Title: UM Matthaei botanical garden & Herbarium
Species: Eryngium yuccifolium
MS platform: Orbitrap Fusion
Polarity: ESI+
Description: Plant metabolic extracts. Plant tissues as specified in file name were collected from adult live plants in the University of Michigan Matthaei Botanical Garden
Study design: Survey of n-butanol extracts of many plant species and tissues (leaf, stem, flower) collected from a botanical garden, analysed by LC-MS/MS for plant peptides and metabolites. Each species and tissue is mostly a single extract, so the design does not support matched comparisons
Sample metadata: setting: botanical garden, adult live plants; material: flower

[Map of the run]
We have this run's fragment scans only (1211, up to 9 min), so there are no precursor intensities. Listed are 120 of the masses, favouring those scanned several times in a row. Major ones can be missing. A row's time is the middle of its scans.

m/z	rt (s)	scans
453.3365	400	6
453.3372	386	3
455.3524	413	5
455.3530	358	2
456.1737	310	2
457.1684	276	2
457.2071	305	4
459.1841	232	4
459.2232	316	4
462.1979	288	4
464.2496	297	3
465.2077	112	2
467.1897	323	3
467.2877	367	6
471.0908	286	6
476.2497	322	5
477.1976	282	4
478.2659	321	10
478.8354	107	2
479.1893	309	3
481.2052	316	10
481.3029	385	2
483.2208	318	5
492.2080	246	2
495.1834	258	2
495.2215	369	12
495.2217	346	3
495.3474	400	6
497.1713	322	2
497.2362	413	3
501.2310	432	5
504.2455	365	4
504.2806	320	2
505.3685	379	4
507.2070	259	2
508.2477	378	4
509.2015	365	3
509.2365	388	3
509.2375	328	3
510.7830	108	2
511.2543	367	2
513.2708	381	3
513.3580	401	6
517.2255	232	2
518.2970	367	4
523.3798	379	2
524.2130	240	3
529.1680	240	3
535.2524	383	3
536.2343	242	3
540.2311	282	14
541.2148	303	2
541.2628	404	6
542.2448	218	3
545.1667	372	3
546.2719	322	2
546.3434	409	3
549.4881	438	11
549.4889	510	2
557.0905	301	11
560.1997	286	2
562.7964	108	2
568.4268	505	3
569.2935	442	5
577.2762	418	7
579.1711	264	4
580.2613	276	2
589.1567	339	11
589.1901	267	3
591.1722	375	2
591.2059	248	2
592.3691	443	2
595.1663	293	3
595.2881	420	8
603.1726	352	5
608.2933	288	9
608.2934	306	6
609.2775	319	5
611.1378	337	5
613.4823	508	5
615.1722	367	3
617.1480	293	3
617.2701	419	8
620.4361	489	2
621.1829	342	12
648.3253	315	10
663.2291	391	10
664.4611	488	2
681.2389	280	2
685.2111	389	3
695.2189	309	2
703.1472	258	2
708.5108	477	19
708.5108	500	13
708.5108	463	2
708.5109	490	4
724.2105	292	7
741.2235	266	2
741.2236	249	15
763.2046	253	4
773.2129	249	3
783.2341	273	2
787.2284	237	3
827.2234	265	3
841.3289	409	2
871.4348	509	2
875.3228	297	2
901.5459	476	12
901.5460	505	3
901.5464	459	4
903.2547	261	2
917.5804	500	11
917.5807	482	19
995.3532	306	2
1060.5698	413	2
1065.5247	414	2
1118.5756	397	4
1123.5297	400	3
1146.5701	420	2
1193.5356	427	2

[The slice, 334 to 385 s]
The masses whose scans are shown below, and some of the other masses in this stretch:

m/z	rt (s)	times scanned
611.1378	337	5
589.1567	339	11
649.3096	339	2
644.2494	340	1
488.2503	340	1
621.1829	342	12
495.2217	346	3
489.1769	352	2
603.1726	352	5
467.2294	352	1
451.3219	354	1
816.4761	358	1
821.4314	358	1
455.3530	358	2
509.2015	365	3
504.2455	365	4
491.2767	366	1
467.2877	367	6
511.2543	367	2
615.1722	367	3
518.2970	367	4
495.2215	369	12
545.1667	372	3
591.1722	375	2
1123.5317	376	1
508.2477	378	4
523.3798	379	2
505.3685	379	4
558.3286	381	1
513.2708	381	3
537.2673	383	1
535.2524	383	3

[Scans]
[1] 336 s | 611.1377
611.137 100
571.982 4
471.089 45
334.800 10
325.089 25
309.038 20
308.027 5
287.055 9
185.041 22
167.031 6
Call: C28H28NaO14+; most likely C28H28O14 as [M+Na]+. No structure assigned. (p = 0.96)

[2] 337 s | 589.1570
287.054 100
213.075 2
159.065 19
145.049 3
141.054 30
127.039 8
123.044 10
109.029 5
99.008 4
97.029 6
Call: Elutes with scan 1, and the two masses fit one molecule, C28H28O14, as [M+Na]+ there and [M+H]+ here. The ion is then C28H29O14+.

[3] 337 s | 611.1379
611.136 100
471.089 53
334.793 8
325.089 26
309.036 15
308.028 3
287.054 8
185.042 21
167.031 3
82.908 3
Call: C28H28NaO14+; most likely C28H28O14 as [M+Na]+. No structure assigned. (p = 0.96)

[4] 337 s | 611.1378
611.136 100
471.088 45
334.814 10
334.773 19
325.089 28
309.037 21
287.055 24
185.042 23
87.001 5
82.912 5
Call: C28H28NaO14+; most likely C28H28O14 as [M+Na]+. No structure assigned. (p = 0.94)

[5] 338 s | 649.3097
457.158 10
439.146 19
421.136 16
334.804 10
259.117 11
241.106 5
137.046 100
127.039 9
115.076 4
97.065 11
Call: Small ions: 97.065 C6H9O+. Formula candidates: C34H46N2NaO9+, score 0.08. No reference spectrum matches.

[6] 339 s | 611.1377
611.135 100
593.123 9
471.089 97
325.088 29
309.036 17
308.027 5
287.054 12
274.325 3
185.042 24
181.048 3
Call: C28H28NaO14+; most likely C28H28O14 as [M+Na]+. No structure assigned. (p = 0.97)

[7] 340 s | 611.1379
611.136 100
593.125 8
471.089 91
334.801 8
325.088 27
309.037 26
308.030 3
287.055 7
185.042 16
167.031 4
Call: C28H28NaO14+; most likely C28H28O14 as [M+Na]+. No structure assigned. (p = 0.96)

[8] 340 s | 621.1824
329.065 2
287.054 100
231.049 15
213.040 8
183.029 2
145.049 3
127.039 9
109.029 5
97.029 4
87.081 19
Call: Best ion formula, uncertain: C29H33O15+. (p = 0.66)

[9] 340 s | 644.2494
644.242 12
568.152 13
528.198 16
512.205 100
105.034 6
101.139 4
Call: Formula candidates: C36H38NO10+, score 0.30. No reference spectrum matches.

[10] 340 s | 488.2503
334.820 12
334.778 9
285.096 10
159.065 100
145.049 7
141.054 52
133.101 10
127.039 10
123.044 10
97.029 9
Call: Small ions: 133.101 C10H13+, 123.044 C7H7O2+, 97.029 C5H5O2+. Formula candidates: C23H38NO10+, score 0.37. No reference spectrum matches.

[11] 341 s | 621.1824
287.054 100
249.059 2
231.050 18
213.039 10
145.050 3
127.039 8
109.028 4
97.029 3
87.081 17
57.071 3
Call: Best ion formula, uncertain: C29H33O15+. (p = 0.66)

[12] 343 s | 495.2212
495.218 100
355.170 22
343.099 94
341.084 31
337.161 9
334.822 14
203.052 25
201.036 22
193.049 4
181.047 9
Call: Best ion formula, uncertain: C23H36NaO10+. This scan alone may not settle the call. (p = 0.85)

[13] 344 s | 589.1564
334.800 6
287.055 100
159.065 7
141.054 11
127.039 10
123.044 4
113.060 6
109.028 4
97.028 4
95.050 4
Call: Elutes with scan 1, and together they fit one molecule, C28H28O14, as [M+Na]+ there and [M+H]+ here. So this ion is probably C28H29O14+.

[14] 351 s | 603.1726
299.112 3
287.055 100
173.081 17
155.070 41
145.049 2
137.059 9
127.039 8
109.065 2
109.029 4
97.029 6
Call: Small ions: 97.029 C5H5O2+. Formula candidates: C29H31O14+, score 0.64. If right, neutral C29H30O14, [M+H]+. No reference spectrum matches.

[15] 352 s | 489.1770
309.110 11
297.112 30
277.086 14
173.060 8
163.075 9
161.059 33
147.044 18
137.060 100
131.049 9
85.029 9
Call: Composition C25H29O10+; not identified further. (p = 1.00)

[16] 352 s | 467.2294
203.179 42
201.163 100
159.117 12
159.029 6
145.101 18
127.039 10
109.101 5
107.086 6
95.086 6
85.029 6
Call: Best ion formula, uncertain: C24H35O9+. This scan alone may not settle the call. (p = 0.83)

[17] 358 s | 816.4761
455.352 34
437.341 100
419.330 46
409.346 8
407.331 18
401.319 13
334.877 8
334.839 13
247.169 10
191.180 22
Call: Best ion formula, uncertain: C41H70NO15+. (p = 0.61)

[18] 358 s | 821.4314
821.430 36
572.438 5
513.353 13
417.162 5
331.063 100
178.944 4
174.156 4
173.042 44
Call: Best ion formula, uncertain: C41H66NaO15+. (p = 0.84)

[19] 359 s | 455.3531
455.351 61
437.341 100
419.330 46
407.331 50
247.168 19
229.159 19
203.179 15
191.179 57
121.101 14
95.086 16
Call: Composition C30H47O3+; not identified further. (p = 1.00) Class: Prenol lipids.

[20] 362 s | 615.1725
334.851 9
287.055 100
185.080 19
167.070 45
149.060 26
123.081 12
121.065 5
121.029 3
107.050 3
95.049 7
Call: C30H31O14+; most likely C30H30O14 as [M+H]+. No structure assigned. (p = 0.93) Class: Flavonoids.

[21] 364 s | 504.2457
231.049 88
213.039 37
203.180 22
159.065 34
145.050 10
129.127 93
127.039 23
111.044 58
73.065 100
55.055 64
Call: Small ions: 111.044 C6H7O2+, 73.065 C4H9O+, 55.055 C4H7+. Formula candidates: C23H38NO11+, score 0.27. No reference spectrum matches.

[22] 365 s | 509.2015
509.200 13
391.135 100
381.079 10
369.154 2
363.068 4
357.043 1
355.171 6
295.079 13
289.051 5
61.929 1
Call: Composition C25H33O11+; not identified further. This scan alone may not settle the call.

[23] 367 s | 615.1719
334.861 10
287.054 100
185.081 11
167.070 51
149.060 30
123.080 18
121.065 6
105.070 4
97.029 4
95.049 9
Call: C30H31O14+; most likely C30H30O14 as [M+H]+. No structure assigned. (p = 0.93) Class: Flavonoids.

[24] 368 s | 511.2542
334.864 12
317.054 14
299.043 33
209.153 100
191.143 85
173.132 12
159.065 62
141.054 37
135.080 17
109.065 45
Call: Composition C26H39O10+; not identified further. (p = 0.96)

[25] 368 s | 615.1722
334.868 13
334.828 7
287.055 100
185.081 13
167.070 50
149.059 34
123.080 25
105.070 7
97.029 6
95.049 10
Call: C30H31O14+; most likely C30H30O14 as [M+H]+. No structure assigned. (p = 0.91) Class: Flavonoids.

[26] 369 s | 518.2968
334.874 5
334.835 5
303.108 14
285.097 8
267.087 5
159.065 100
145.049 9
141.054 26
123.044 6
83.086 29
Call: C25H44NO10+; most likely C25H40O10 as [M+NH4]+. No structure assigned. (p = 0.81)

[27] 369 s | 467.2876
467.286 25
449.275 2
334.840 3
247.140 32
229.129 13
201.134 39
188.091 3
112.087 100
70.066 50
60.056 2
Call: Small ions: 112.087 C5H10N3+, 70.066 C4H8N+. Formula candidates: C23H39N4O6+, score 0.20. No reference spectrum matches.

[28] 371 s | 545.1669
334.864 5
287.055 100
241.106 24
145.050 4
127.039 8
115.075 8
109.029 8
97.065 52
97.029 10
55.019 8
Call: C27H29O12+; most likely C27H28O12 as [M+H]+. No structure assigned. (p = 0.96). Class: Flavonoids.
Chance of each structure for C27H28O12 [M+H]+: 0.13 CCCC=CC(=O)OCC1OC(Oc2c(-c3ccc(O)cc3)oc3cc(O)cc(O)c3c2=O)C(O)C(O)C1O (in silico); 0.87 none of these

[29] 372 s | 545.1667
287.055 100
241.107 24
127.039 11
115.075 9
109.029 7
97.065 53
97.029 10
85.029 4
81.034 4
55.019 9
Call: Composition C27H29O12+; not identified further. (p = 0.97) Class: Flavonoids.

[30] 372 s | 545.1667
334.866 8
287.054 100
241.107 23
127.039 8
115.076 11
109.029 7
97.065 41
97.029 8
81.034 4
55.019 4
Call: C27H29O12+; most likely C27H28O12 as [M+H]+. No structure assigned. (p = 0.96). Class: Flavonoids.
Chance of each structure for C27H28O12 [M+H]+: 0.13 CCCC=CC(=O)OCC1OC(Oc2c(-c3ccc(O)cc3)oc3cc(O)cc(O)c3c2=O)C(O)C(O)C1O (in silico); 0.87 none of these

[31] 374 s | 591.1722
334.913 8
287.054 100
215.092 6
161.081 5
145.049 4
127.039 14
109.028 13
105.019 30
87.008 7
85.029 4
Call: C28H31O14+; most likely C28H30O14 as [M+H]+. No structure assigned. (p = 0.99). Class: Flavonoids.
Chance of each structure for C28H30O14 [M+H]+: 0.15 CCCCOC(=O)CC(=O)OCC1OC(Oc2c(-c3ccc(O)cc3)oc3cc(O)cc(O)c3c2=O)C(O)C(O)C1O (in silico); 0.85 none of these

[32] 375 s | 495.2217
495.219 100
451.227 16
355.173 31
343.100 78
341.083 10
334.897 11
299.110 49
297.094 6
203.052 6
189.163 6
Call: Best ion formula, uncertain: C23H36NaO10+. This scan alone may not settle the call. (p = 0.57)

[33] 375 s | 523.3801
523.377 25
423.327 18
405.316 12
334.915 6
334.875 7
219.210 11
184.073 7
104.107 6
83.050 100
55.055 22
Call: Composition C34H51O4+; not identified further. (p = 0.94)

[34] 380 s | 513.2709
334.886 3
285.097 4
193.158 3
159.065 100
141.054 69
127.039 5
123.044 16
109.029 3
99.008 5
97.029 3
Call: Composition C26H41O10+; not identified further. (p = 0.94)

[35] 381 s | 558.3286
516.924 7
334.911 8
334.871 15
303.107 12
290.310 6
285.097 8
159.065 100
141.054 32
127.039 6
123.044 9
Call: C28H48NO10+; most likely C28H44O10 as [M+NH4]+. No structure assigned. This scan alone may not settle the call. (p = 0.87)

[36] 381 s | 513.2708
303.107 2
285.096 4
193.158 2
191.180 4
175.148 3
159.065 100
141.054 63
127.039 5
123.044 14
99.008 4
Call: Composition C26H41O10+; not identified further. (p = 0.94)

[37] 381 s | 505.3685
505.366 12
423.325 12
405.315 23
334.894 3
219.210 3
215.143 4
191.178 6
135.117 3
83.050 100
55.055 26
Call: Best ion formula, uncertain: C34H49O3+. Another ion of the same compound would help confirm this. (p = 0.88)

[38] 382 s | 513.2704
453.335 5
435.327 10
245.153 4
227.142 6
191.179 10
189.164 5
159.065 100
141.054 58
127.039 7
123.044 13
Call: Composition C26H41O10+; not identified further. (p = 0.94)

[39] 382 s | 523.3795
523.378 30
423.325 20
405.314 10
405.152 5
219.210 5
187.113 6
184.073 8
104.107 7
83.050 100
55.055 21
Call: Composition C34H51O4+; not identified further. (p = 0.94)

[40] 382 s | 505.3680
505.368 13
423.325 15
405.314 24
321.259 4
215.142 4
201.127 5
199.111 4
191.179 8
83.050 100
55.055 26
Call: Composition C34H49O3+; not identified further. Another ion of the same compound would help confirm this. (p = 0.91)

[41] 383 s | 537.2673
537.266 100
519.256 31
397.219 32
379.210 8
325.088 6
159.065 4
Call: Mass differences fit H2O to 519.256. Best ion formula, uncertain: C26H42NaO10+. (p = 0.89).
Chance of each structure for C26H42O10 [M+Na]+: 0.15 Albopilosin j, CC1C(=O)C23C(O)CC4C(C)(COC5OC(CO)C(O)C(O)C5O)CCCC4(C)C2CC(O)C1C3O; 0.85 none of these

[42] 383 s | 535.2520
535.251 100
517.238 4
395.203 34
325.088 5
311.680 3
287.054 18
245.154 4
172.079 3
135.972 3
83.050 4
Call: Best ion formula, uncertain: C26H40NaO10+. (p = 0.57)

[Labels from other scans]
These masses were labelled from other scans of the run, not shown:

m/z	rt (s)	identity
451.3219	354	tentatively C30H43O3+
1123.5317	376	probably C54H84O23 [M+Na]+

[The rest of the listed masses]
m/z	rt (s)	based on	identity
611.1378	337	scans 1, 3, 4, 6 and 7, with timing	probably [M+Na]+ of the molecule that gives 589.1567 (C28H28O14)
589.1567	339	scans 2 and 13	probably C28H28O14 [M+H]+
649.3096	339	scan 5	not assigned
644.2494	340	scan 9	not assigned
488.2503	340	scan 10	not assigned
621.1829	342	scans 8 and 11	tentatively C29H33O15+
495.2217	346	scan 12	tentatively C23H36NaO10+
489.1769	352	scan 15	C25H29O10+
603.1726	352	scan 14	not assigned
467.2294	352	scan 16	tentatively C24H35O9+
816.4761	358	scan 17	tentatively C41H70NO15+
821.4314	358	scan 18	tentatively C41H66NaO15+
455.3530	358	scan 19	C30H47O3+
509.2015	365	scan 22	probably C25H33O11+
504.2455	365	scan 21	not assigned
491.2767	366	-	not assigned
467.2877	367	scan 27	not assigned
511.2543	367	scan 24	C26H39O10+
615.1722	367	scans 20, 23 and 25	probably C30H30O14 [M+H]+
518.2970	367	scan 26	probably C25H40O10 [M+NH4]+
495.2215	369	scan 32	tentatively C23H36NaO10+
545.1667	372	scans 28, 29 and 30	probably C27H28O12 [M+H]+
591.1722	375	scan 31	probably C28H30O14 [M+H]+
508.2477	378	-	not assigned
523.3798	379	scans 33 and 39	C34H51O4+
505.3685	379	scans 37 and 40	tentatively C34H49O3+
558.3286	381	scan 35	probably C28H44O10 [M+NH4]+
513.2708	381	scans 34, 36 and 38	C26H41O10+
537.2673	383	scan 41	tentatively C26H42NaO10+
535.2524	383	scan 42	tentatively C26H40NaO10+

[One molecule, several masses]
- At 339 s, 2 masses probably come from one molecule, C28H28O14: 589.1567 [M+H]+ and 611.1378 [M+Na]+.